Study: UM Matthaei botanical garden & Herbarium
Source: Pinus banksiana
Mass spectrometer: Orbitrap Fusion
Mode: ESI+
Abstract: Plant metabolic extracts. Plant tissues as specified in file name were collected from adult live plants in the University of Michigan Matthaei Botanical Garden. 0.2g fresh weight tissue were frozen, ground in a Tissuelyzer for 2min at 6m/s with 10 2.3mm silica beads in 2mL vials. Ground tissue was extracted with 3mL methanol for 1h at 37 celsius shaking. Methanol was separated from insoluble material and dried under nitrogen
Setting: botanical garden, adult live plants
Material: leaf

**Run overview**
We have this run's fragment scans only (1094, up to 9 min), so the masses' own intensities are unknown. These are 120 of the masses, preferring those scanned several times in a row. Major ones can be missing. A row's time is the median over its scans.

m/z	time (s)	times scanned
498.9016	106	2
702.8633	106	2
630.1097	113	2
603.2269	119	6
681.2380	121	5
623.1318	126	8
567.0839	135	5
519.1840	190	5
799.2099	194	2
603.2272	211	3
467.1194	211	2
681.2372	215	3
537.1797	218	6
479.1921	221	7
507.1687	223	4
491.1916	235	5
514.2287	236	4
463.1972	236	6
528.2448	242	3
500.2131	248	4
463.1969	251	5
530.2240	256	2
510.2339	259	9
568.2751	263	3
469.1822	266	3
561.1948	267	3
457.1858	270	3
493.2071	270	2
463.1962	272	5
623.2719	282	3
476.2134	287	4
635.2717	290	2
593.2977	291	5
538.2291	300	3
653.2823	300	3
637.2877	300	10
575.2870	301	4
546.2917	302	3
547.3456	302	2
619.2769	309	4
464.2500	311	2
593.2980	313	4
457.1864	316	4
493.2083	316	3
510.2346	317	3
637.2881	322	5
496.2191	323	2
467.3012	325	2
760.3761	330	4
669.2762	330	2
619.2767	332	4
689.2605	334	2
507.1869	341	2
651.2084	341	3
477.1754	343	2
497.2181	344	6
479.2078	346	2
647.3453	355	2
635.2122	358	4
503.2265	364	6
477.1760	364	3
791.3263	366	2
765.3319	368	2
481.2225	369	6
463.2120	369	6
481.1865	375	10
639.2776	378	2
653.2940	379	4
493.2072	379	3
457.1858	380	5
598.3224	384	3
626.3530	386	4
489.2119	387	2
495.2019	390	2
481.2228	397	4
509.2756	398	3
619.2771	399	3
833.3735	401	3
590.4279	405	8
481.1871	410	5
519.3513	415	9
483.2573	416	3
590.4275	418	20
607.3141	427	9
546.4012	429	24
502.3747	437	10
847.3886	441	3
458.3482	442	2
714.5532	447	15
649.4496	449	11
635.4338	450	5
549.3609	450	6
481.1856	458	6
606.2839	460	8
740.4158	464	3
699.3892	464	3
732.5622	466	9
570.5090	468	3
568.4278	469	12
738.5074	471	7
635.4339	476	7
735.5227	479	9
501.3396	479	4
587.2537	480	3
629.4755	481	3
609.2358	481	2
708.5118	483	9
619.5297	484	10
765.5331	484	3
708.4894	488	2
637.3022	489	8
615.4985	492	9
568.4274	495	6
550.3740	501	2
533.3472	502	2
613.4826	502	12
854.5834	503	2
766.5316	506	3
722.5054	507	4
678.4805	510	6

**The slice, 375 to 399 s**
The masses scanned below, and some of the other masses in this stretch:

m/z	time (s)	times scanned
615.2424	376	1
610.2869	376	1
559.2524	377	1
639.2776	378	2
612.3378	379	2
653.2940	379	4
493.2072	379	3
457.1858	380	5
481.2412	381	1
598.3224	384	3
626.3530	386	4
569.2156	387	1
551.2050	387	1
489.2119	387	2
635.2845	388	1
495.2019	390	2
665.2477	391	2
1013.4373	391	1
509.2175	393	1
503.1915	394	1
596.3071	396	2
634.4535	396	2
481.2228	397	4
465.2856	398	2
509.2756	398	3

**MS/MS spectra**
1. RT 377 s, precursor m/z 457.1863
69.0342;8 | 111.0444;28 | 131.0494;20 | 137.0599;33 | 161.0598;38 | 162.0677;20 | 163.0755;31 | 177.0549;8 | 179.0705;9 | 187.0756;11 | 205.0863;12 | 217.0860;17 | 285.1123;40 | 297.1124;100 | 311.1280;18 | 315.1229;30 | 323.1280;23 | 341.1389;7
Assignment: The ion is C25H29O8+.
Fragment ions:
- 69.0342 = C4H5O+
- 111.0444 = C6H7O2+
- 131.0494 = C9H7O+
- 137.0599 = C8H9O2+
- 161.0598 = C10H9O2+
- 162.0677 = C10H10O2+•
- 163.0755 = C10H11O2+
- 177.0549 = C10H9O3+
- 179.0705 = C10H11O3+
- 187.0756 = C12H11O2+
- 205.0863 = C12H13O3+
- 217.0860 = C13H13O3+
- 285.1123 = C17H17O4+ loss of C8H12O4
- 297.1124 = C18H17O4+ loss of C7H12O4
- 311.1280 = C19H19O4+ loss of C6H10O4
- 315.1229 = C18H19O5+ loss of C7H10O3
- 323.1280 = C20H19O4+ loss of C5H10O4
- 341.1389 = C20H21O5+ loss of C5H8O3

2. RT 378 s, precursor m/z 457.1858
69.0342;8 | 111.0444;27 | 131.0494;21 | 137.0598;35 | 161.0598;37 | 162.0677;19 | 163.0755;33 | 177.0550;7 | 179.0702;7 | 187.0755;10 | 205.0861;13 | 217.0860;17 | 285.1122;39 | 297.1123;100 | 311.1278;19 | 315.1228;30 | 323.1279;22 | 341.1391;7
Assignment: The ion is C25H29O8+.
Fragment ions:
- 69.0342 = C4H5O+
- 111.0444 = C6H7O2+
- 131.0494 = C9H7O+
- 137.0598 = C8H9O2+
- 161.0598 = C10H9O2+
- 162.0677 = C10H10O2+•
- 163.0755 = C10H11O2+
- 177.0550 = C10H9O3+
- 179.0702 = C10H11O3+
- 187.0755 = C12H11O2+
- 205.0861 = C12H13O3+
- 217.0860 = C13H13O3+
- 285.1122 = C17H17O4+ loss of C8H12O4
- 297.1123 = C18H17O4+ loss of C7H12O4
- 311.1278 = C19H19O4+ loss of C6H10O4
- 315.1228 = C18H19O5+ loss of C7H10O3
- 323.1279 = C20H19O4+ loss of C5H10O4
- 341.1391 = C20H21O5+ loss of C5H8O3

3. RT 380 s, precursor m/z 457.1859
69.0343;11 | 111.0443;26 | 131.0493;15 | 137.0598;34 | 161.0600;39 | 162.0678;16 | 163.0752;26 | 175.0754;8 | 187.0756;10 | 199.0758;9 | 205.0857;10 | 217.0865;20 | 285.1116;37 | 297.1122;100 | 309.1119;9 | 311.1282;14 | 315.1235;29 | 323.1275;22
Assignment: The ion is C25H29O8+.
Fragment ions:
- 69.0343 = C4H5O+
- 111.0443 = C6H7O2+
- 131.0493 = C9H7O+
- 137.0598 = C8H9O2+
- 161.0600 = C10H9O2+
- 162.0678 = C10H10O2+•
- 163.0752 = C10H11O2+
- 175.0754 = C11H11O2+
- 187.0756 = C12H11O2+
- 199.0758 = C13H11O2+
- 205.0857 = C12H13O3+
- 217.0865 = C13H13O3+
- 285.1116 = C17H17O4+ loss of C8H12O4
- 297.1122 = C18H17O4+ loss of C7H12O4
- 309.1119 = C19H17O4+ loss of C6H12O4
- 311.1282 = C19H19O4+ loss of C6H10O4
- 315.1235 = C18H19O5+ loss of C7H10O3
- 323.1275 = C20H19O4+ loss of C5H10O4

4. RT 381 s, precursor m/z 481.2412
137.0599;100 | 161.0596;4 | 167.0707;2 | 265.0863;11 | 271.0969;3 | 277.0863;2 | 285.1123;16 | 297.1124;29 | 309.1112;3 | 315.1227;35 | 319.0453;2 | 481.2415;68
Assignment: Best ion formula, uncertain: C25H37O9+. This scan alone may not settle the call.
Fragment ions:
- 137.0599 = C8H9O2+
- 161.0596 = C10H9O2+
- 481.2415 = precursor

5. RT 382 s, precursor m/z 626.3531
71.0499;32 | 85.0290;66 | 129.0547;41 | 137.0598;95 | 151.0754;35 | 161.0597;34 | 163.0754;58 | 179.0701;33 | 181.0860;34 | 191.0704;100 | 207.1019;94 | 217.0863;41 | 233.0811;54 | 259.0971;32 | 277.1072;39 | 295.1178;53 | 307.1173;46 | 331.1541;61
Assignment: C32H52NO11+; most likely C32H48O11 as [M+NH4]+. No structure assigned.
Fragment ions:
- 71.0499 = C4H7O+
- 85.0290 = C4H5O2+
- 129.0547 = C6H9O3+
- 137.0598 = C8H9O2+
- 151.0754 = C9H11O2+
- 161.0597 = C10H9O2+
- 163.0754 = C10H11O2+
- 179.0701 = C10H11O3+
- 181.0860 = C10H13O3+
- 191.0704 = C11H11O3+
- 207.1019 = C12H15O3+
- 217.0863 = C13H13O3+
- 233.0811 = C13H13O4+
- 259.0971 = C15H15O4+
- 277.1072 = C15H17O5+
- 295.1178 = C15H19O6+
- 307.1173 = C16H19O6+
- 331.1541 = C19H23O5+

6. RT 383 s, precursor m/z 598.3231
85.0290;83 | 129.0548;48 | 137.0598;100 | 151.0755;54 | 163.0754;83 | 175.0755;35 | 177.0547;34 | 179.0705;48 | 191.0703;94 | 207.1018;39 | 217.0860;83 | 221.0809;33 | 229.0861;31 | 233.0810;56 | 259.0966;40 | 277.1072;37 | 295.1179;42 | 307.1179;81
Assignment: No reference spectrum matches. Ranked ion formulas (unconfirmed): C30H48NO11+ 0.61. The first would be C30H44O11 as [M+NH4]+. If C30H48NO11+: assigned ions: 307.1179 C16H19O6+, 295.1179 C15H19O6+, 277.1072 C15H17O5+, 259.0966 C15H15O4+, 233.0810 C13H13O4+, 229.0861 C14H13O3+, 221.0809 C12H13O4+, 217.0860 C13H13O3+, 207.1018 C12H15O3+, 191.0703 C11H11O3+, 179.0705 C10H11O3+, 177.0547 C10H9O3+, 175.0755 C11H11O2+, 163.0754 C10H11O2+, 151.0755 C9H11O2+, 137.0598 C8H9O2+, 129.0548 C6H9O3+, 85.0290 C4H5O2+.

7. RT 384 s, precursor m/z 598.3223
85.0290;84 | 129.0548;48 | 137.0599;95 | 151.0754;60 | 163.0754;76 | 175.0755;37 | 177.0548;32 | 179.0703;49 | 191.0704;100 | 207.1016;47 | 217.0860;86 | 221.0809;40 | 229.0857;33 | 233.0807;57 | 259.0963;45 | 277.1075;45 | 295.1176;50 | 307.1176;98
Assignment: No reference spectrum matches. Ranked ion formulas (unconfirmed): C30H48NO11+ 0.70. The first would be C30H44O11 as [M+NH4]+. If C30H48NO11+: assigned ions: 307.1176 C16H19O6+, 295.1176 C15H19O6+, 277.1075 C15H17O5+, 259.0963 C15H15O4+, 233.0807 C13H13O4+, 229.0857 C14H13O3+, 221.0809 C12H13O4+, 217.0860 C13H13O3+, 207.1016 C12H15O3+, 191.0704 C11H11O3+, 179.0703 C10H11O3+, 177.0548 C10H9O3+, 175.0755 C11H11O2+, 163.0754 C10H11O2+, 151.0754 C9H11O2+, 137.0599 C8H9O2+, 129.0548 C6H9O3+, 85.0290 C4H5O2+.

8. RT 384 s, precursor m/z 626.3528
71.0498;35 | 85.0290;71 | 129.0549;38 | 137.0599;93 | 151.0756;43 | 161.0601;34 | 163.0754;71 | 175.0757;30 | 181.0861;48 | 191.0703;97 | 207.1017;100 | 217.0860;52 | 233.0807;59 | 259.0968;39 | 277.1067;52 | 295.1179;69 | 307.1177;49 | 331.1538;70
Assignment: C32H52NO11+; most likely C32H48O11 as [M+NH4]+. No structure assigned.
Fragment ions:
- 71.0498 = C4H7O+
- 85.0290 = C4H5O2+
- 129.0549 = C6H9O3+
- 137.0599 = C8H9O2+
- 151.0756 = C9H11O2+
- 161.0601 = C10H9O2+
- 163.0754 = C10H11O2+
- 175.0757 = C11H11O2+
- 181.0861 = C10H13O3+
- 191.0703 = C11H11O3+
- 207.1017 = C12H15O3+
- 217.0860 = C13H13O3+
- 233.0807 = C13H13O4+
- 259.0968 = C15H15O4+
- 277.1067 = C15H17O5+
- 295.1179 = C15H19O6+
- 307.1177 = C16H19O6+
- 331.1538 = C19H23O5+

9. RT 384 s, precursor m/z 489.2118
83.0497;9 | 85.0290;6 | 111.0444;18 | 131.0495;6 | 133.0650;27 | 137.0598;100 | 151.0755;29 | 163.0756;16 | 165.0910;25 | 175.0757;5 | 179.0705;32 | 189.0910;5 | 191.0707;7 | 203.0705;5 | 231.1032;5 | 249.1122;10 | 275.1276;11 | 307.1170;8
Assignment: Best ion formula, uncertain: C26H33O9+.
Fragment ions:
- 83.0497 = C5H7O+
- 85.0290 = C4H5O2+
- 111.0444 = C6H7O2+
- 131.0495 = C9H7O+
- 133.0650 = C9H9O+
- 137.0598 = C8H9O2+
- 151.0755 = C9H11O2+
- 163.0756 = C10H11O2+
- 165.0910 = C10H13O2+
- 175.0757 = C11H11O2+
- 179.0705 = C10H11O3+
- 189.0910 = C12H13O2+
- 191.0707 = C11H11O3+
- 203.0705 = C12H11O3+
- 249.1122 = C14H17O4+
- 275.1276 = C16H19O4+
- 307.1170 = C16H19O6+ loss of C10H14O3

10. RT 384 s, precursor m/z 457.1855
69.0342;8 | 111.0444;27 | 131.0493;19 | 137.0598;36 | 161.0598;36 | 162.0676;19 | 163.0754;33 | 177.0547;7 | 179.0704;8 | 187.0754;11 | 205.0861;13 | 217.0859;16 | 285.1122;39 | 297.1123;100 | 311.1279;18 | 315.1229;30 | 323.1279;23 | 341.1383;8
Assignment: The ion is C25H29O8+.
Fragment ions:
- 69.0342 = C4H5O+
- 111.0444 = C6H7O2+
- 131.0493 = C9H7O+
- 137.0598 = C8H9O2+
- 161.0598 = C10H9O2+
- 162.0676 = C10H10O2+•
- 163.0754 = C10H11O2+
- 177.0547 = C10H9O3+
- 179.0704 = C10H11O3+
- 187.0754 = C12H11O2+
- 205.0861 = C12H13O3+
- 217.0859 = C13H13O3+
- 285.1122 = C17H17O4+ loss of C8H12O4
- 297.1123 = C18H17O4+ loss of C7H12O4
- 311.1279 = C19H19O4+ loss of C6H10O4
- 315.1229 = C18H19O5+ loss of C7H10O3
- 323.1279 = C20H19O4+ loss of C5H10O4
- 341.1383 = C20H21O5+ loss of C5H8O3

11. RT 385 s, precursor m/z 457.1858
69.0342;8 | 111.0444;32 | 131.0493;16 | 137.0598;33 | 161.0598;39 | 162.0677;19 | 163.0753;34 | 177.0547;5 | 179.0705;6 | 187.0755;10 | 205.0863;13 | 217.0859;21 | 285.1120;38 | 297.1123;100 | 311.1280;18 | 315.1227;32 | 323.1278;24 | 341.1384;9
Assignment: The ion is C25H29O8+.
Fragment ions:
- 69.0342 = C4H5O+
- 111.0444 = C6H7O2+
- 131.0493 = C9H7O+
- 137.0598 = C8H9O2+
- 161.0598 = C10H9O2+
- 162.0677 = C10H10O2+•
- 163.0753 = C10H11O2+
- 177.0547 = C10H9O3+
- 179.0705 = C10H11O3+
- 187.0755 = C12H11O2+
- 205.0863 = C12H13O3+
- 217.0859 = C13H13O3+
- 285.1120 = C17H17O4+ loss of C8H12O4
- 297.1123 = C18H17O4+ loss of C7H12O4
- 311.1280 = C19H19O4+ loss of C6H10O4
- 315.1227 = C18H19O5+ loss of C7H10O3
- 323.1278 = C20H19O4+ loss of C5H10O4
- 341.1384 = C20H21O5+ loss of C5H8O3

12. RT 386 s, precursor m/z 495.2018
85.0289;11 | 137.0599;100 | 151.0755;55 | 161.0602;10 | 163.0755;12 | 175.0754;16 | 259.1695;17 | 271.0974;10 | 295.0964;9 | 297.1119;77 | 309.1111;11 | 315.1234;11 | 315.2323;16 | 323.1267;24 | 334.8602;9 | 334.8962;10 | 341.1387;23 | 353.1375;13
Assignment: Best ion formula, uncertain: C28H31O8+.
Fragment ions:
- 85.0289 = C4H5O2+
- 137.0599 = C8H9O2+
- 151.0755 = C9H11O2+
- 161.0602 = C10H9O2+
- 163.0755 = C10H11O2+
- 175.0754 = C11H11O2+
- 259.1695 = C17H23O2+
- 271.0974 = C16H15O4+
- 295.0964 = C18H15O4+
- 297.1119 = C18H17O4+ loss of C10H14O4
- 309.1111 = C19H17O4+ loss of C9H14O4
- 315.1234 = C18H19O5+ loss of C10H12O3
- 323.1267 = C20H19O4+ loss of C8H12O4
- 341.1387 = C20H21O5+ loss of C8H10O3
- 353.1375 = C21H21O5+ loss of C7H10O3

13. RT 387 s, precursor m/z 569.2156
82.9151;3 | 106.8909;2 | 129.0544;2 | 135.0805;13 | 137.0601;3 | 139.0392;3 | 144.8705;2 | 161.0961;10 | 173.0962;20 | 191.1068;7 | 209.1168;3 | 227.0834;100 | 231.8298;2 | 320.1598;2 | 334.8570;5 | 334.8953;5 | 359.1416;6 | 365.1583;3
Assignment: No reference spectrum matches. Ranked ion formulas (unconfirmed): C32H34NaO8+ 0.17. By mass alone: 135.0805 C9H11O+.

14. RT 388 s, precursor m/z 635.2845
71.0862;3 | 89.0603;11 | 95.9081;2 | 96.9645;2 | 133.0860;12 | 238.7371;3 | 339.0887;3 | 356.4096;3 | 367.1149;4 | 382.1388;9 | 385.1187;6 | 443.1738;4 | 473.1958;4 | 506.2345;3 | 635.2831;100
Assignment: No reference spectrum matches. Formula: undetermined. By mass alone: 133.0860 C6H13O3+, 89.0603 C4H9O2+, 71.0862 C5H11+. Commonly read as 133.0860 (polyethylene glycol unit), 89.0603 (polyethylene glycol unit), though other structures fit.

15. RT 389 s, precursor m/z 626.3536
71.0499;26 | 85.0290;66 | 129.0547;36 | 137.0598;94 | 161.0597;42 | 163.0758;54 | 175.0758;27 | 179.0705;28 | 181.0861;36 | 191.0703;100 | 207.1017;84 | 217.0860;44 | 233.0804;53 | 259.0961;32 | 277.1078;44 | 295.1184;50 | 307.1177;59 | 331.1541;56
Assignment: C32H52NO11+; most likely C32H48O11 as [M+NH4]+. No structure assigned.
Fragment ions:
- 71.0499 = C4H7O+
- 85.0290 = C4H5O2+
- 129.0547 = C6H9O3+
- 137.0598 = C8H9O2+
- 161.0597 = C10H9O2+
- 163.0758 = C10H11O2+
- 175.0758 = C11H11O2+
- 179.0705 = C10H11O3+
- 181.0861 = C10H13O3+
- 191.0703 = C11H11O3+
- 207.1017 = C12H15O3+
- 217.0860 = C13H13O3+
- 233.0804 = C13H13O4+
- 259.0961 = C15H15O4+
- 277.1078 = C15H17O5+
- 295.1184 = C15H19O6+
- 307.1177 = C16H19O6+
- 331.1541 = C19H23O5+

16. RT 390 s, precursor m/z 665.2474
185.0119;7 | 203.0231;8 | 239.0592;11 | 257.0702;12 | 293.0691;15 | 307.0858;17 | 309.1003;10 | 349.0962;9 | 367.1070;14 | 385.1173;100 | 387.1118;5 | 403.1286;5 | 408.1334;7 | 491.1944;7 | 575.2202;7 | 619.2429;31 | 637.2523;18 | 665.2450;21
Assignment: Best ion formula, uncertain: C32H41O15+. This scan alone may not settle the call.

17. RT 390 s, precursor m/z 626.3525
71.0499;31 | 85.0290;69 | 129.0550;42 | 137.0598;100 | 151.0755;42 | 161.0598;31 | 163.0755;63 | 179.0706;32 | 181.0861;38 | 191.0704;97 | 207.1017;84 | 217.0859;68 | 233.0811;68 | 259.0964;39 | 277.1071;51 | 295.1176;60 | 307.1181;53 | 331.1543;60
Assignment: C32H52NO11+; most likely C32H48O11 as [M+NH4]+. No structure assigned.
Fragment ions:
- 71.0499 = C4H7O+
- 85.0290 = C4H5O2+
- 129.0550 = C6H9O3+
- 137.0598 = C8H9O2+
- 151.0755 = C9H11O2+
- 161.0598 = C10H9O2+
- 163.0755 = C10H11O2+
- 179.0706 = C10H11O3+
- 181.0861 = C10H13O3+
- 191.0704 = C11H11O3+
- 207.1017 = C12H15O3+
- 217.0859 = C13H13O3+
- 233.0811 = C13H13O4+
- 259.0964 = C15H15O4+
- 277.1071 = C15H17O5+
- 295.1176 = C15H19O6+
- 307.1181 = C16H19O6+
- 331.1543 = C19H23O5+

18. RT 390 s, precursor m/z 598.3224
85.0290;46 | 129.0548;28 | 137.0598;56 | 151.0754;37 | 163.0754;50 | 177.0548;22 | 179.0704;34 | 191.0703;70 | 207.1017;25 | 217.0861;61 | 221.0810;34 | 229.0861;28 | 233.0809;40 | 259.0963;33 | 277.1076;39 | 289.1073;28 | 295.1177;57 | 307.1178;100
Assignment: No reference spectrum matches. Ranked ion formulas (unconfirmed): C30H48NO11+ 0.70. The first would be C30H44O11 as [M+NH4]+. If C30H48NO11+: assigned ions: 307.1178 C16H19O6+, 295.1177 C15H19O6+, 289.1073 C16H17O5+, 277.1076 C15H17O5+, 259.0963 C15H15O4+, 233.0809 C13H13O4+, 229.0861 C14H13O3+, 221.0810 C12H13O4+, 217.0861 C13H13O3+, 207.1017 C12H15O3+, 191.0703 C11H11O3+, 179.0704 C10H11O3+, 177.0548 C10H9O3+, 163.0754 C10H11O2+, 151.0754 C9H11O2+, 137.0598 C8H9O2+, 129.0548 C6H9O3+, 85.0290 C4H5O2+.

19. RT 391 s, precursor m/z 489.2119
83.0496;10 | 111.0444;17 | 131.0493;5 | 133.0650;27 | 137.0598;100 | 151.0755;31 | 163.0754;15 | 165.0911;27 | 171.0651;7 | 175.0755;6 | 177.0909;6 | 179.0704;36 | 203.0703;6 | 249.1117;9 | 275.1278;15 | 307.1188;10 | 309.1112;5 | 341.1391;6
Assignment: Best ion formula, uncertain: C26H33O9+.
Fragment ions:
- 83.0496 = C5H7O+
- 111.0444 = C6H7O2+
- 131.0493 = C9H7O+
- 133.0650 = C9H9O+
- 137.0598 = C8H9O2+
- 151.0755 = C9H11O2+
- 163.0754 = C10H11O2+
- 165.0911 = C10H13O2+
- 171.0651 = C8H11O4+
- 175.0755 = C11H11O2+
- 177.0909 = C11H13O2+
- 179.0704 = C10H11O3+
- 203.0703 = C12H11O3+
- 249.1117 = C14H17O4+
- 275.1278 = C16H19O4+
- 307.1188 = C16H19O6+ loss of C10H14O3
- 309.1112 = C19H17O4+ loss of C7H16O5
- 341.1391 = C20H21O5+ loss of C6H12O4

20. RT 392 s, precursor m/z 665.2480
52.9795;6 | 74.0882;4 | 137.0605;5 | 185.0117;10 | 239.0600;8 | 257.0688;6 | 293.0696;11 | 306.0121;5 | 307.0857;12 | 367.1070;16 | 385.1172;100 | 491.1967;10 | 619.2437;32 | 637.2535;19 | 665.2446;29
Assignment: Best ion formula, uncertain: C32H41O15+. This scan alone may not settle the call.

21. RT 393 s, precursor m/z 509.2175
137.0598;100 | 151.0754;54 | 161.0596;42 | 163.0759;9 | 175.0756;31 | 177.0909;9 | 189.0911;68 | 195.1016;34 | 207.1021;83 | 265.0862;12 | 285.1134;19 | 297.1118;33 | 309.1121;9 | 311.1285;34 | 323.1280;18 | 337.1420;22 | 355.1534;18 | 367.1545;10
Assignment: C29H33O8+; most likely C29H32O8 as [M+H]+. No structure assigned.
Fragment ions:
- 137.0598 = C8H9O2+
- 151.0754 = C9H11O2+
- 161.0596 = C10H9O2+
- 163.0759 = C10H11O2+
- 175.0756 = C11H11O2+
- 177.0909 = C11H13O2+
- 189.0911 = C12H13O2+
- 195.1016 = C11H15O3+
- 207.1021 = C12H15O3+
- 265.0862 = C17H13O3+
- 285.1134 = C17H17O4+
- 297.1118 = C18H17O4+
- 309.1121 = C19H17O4+
- 311.1285 = C19H19O4+ loss of C10H14O4
- 323.1280 = C20H19O4+ loss of C9H14O4
- 337.1420 = C21H21O4+ loss of C8H12O4
- 355.1534 = C21H23O5+ loss of C8H10O3
- 367.1545 = C22H23O5+ loss of C7H10O3

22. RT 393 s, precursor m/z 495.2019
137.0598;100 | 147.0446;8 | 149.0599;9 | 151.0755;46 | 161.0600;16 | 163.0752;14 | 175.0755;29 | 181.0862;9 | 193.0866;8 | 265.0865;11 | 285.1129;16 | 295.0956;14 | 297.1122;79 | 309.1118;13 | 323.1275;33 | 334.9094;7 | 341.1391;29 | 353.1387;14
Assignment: Best ion formula, uncertain: C28H31O8+.
Fragment ions:
- 137.0598 = C8H9O2+
- 147.0446 = C9H7O2+
- 149.0599 = C9H9O2+
- 151.0755 = C9H11O2+
- 161.0600 = C10H9O2+
- 163.0752 = C10H11O2+
- 175.0755 = C11H11O2+
- 181.0862 = C10H13O3+
- 193.0866 = C11H13O3+
- 265.0865 = C17H13O3+
- 285.1129 = C17H17O4+
- 295.0956 = C18H15O4+
- 297.1122 = C18H17O4+ loss of C10H14O4
- 309.1118 = C19H17O4+ loss of C9H14O4
- 323.1275 = C20H19O4+ loss of C8H12O4
- 341.1391 = C20H21O5+ loss of C8H10O3
- 353.1387 = C21H21O5+ loss of C7H10O3

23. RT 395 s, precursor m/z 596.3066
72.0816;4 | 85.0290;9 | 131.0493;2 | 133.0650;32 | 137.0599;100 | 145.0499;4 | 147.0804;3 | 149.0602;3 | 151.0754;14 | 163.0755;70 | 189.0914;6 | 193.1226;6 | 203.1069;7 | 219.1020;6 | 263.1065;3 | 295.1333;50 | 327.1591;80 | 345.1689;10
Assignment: C30H46NO11+; most likely C30H42O11 as [M+NH4]+. No structure assigned. Class: Lignan glycosides.
Fragment ions:
- 85.0290 = C4H5O2+
- 133.0650 = C9H9O+
- 137.0599 = C8H9O2+
- 151.0754 = C9H11O2+
- 163.0755 = C10H11O2+
- 189.0914 = C12H13O2+
- 193.1226 = C12H17O2+
- 203.1069 = C13H15O2+
- 219.1020 = C13H15O3+
- 295.1333 = C19H19O3+
- 327.1591 = C20H23O4+
- 345.1689 = C20H25O5+

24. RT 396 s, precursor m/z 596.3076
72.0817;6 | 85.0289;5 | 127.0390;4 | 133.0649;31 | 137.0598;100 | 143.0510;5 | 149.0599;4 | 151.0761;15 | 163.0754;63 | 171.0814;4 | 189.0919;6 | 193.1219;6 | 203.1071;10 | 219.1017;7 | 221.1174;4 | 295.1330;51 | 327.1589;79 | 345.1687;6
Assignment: C30H46NO11+; most likely C30H42O11 as [M+NH4]+. No structure assigned. Class: Lignan glycosides.
Fragment ions:
- 85.0289 = C4H5O2+
- 127.0390 = C6H7O3+
- 133.0649 = C9H9O+
- 137.0598 = C8H9O2+
- 149.0599 = C9H9O2+
- 151.0761 = C9H11O2+
- 163.0754 = C10H11O2+
- 189.0919 = C12H13O2+
- 193.1219 = C12H17O2+
- 203.1071 = C13H15O2+
- 219.1017 = C13H15O3+
- 221.1174 = C13H17O3+
- 295.1330 = C19H19O3+
- 327.1589 = C20H23O4+
- 345.1687 = C20H25O5+

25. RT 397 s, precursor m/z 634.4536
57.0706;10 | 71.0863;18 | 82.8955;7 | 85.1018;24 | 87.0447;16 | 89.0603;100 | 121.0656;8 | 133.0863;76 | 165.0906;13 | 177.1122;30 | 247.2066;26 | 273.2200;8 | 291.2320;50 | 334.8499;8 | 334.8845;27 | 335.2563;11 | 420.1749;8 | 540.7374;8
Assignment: Level 3: C33H60O10 | [M+NH4]+ | Nonoxynol-9 or isomer | CCCCCCCCCc1ccc(OCCOCCOCCOCCOCCOCCOCCOCCOCCO)cc1.
Fragment ions:
- 57.0706 = C4H9+
- 71.0863 = C5H11+
- 85.1018 = C6H13+
- 87.0447 = C4H7O2+
- 89.0603 = C4H9O2+
- 121.0656 = C8H9O+
- 133.0863 = C6H13O3+
- 165.0906 = C10H13O2+
- 177.1122 = C8H17O4+
- 247.2066 = C17H27O+
- 291.2320 = C19H31O2+

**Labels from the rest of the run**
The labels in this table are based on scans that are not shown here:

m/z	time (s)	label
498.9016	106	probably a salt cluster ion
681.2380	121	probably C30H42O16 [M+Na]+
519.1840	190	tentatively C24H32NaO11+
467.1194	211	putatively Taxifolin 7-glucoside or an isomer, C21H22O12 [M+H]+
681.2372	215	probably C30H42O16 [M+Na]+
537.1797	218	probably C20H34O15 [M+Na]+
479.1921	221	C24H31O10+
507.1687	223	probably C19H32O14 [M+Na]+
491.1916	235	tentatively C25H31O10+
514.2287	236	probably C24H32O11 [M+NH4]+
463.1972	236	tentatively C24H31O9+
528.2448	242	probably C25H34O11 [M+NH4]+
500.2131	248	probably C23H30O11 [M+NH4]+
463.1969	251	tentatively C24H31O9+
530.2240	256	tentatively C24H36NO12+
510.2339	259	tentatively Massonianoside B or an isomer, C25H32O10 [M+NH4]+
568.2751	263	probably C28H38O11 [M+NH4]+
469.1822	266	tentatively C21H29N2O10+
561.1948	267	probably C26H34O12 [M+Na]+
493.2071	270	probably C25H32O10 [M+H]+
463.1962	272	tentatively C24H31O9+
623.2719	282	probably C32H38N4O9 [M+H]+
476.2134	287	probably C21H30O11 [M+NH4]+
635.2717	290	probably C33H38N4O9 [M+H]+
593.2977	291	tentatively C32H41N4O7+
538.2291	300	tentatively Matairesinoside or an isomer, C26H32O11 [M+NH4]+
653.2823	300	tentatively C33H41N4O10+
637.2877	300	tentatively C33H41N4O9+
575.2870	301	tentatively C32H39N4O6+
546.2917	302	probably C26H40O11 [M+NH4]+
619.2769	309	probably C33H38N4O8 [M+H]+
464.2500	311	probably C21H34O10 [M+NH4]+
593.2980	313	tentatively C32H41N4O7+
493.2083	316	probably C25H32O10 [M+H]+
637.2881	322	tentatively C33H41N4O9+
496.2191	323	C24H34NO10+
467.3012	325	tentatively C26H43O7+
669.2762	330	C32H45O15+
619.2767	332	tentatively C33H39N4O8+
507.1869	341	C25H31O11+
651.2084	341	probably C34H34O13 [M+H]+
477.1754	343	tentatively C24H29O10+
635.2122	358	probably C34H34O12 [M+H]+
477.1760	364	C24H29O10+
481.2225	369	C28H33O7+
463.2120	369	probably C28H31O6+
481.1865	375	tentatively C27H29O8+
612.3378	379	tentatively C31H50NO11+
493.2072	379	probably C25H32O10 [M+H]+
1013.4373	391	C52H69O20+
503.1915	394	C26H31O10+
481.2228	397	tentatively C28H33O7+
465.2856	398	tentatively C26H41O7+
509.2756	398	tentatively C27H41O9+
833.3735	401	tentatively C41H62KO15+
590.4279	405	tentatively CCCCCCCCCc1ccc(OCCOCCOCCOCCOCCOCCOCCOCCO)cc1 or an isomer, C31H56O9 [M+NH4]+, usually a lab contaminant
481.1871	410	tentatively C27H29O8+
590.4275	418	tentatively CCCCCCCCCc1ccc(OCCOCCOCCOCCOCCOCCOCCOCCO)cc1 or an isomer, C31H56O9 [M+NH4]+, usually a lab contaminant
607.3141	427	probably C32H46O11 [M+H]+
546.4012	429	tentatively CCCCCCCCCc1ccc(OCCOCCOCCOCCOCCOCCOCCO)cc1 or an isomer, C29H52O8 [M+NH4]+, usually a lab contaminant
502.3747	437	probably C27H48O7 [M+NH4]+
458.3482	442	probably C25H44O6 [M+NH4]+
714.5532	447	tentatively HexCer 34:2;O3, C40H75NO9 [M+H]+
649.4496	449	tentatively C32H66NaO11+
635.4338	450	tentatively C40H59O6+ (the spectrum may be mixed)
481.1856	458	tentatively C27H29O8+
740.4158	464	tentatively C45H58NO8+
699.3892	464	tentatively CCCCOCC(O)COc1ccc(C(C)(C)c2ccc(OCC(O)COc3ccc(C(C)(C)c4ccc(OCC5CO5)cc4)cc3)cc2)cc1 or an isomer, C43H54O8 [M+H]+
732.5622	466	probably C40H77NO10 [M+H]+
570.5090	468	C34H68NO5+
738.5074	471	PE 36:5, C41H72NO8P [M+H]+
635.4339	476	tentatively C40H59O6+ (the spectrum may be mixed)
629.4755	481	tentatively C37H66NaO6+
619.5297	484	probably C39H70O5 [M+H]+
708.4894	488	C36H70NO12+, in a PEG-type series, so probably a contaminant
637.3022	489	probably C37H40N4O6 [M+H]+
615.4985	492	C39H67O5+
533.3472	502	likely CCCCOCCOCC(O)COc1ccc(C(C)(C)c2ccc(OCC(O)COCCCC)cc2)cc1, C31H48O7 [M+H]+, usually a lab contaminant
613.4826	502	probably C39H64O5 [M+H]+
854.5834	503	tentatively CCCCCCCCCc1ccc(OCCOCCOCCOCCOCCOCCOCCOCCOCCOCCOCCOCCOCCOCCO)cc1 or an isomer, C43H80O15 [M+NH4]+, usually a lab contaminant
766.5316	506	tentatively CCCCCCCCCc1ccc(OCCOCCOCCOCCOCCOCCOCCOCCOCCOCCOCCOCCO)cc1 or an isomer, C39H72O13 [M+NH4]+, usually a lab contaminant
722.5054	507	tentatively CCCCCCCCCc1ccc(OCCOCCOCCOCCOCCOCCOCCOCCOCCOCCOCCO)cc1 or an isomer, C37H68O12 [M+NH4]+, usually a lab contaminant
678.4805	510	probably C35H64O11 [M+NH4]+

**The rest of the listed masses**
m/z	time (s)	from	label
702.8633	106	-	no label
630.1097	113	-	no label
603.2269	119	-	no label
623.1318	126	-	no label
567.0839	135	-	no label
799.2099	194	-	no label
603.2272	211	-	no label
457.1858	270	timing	probably [M+H-2H2O]+ of the molecule that gives 493.2071 (C25H32O10)
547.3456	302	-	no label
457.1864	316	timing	probably [M+H-2H2O]+ of the molecule that gives 493.2083 (C25H32O10)
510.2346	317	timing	probably [M+NH4]+ of the molecule that gives 493.2083 (C25H32O10)
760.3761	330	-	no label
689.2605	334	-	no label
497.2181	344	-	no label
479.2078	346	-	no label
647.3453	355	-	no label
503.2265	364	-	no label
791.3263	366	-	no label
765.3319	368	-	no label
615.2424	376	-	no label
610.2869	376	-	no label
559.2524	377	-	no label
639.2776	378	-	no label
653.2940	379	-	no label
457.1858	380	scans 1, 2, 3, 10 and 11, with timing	probably [M+H-2H2O]+ of the molecule that gives 493.2072 (C25H32O10)
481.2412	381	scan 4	tentatively C25H37O9+
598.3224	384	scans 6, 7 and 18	no label
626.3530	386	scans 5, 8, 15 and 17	probably C32H48O11 [M+NH4]+
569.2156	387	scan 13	no label
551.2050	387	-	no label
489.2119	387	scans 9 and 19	tentatively C26H33O9+
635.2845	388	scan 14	no label
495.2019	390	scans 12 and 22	tentatively C28H31O8+
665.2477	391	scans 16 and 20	tentatively C32H41O15+
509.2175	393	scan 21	probably C29H32O8 [M+H]+
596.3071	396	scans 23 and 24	probably C30H42O11 [M+NH4]+
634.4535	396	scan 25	tentatively Nonoxynol-9 or an isomer, C33H60O10 [M+NH4]+, usually a lab contaminant
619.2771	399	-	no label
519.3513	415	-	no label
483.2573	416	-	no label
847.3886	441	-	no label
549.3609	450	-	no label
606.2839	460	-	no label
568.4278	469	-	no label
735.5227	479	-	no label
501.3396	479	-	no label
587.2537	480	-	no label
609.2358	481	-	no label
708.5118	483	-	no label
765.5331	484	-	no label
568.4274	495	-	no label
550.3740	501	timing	probably [M+NH4]+ of the molecule that gives 533.3472 (C31H48O7), usually a lab contaminant

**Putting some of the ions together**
- At 270 s, 2 masses probably come from one molecule, C25H32O10: 493.2071 [M+H]+ and 457.1858 [M+H-2H2O]+.
- At 316 s, 3 masses probably come from one molecule, C25H32O10: 493.2083 [M+H]+, 510.2346 [M+NH4]+ and 457.1864 [M+H-2H2O]+.
- At 379 s, 2 masses probably come from one molecule, C25H32O10: 493.2072 [M+H]+ and 457.1858 [M+H-2H2O]+.
- At 502 s, 2 masses probably come from one molecule, likely CCCCOCCOCC(O)COc1ccc(C(C)(C)c2ccc(OCC(O)COCCCC)cc2)cc1 (C31H48O7), usually a lab contaminant: 533.3472 [M+H]+ and 550.3740 [M+NH4]+.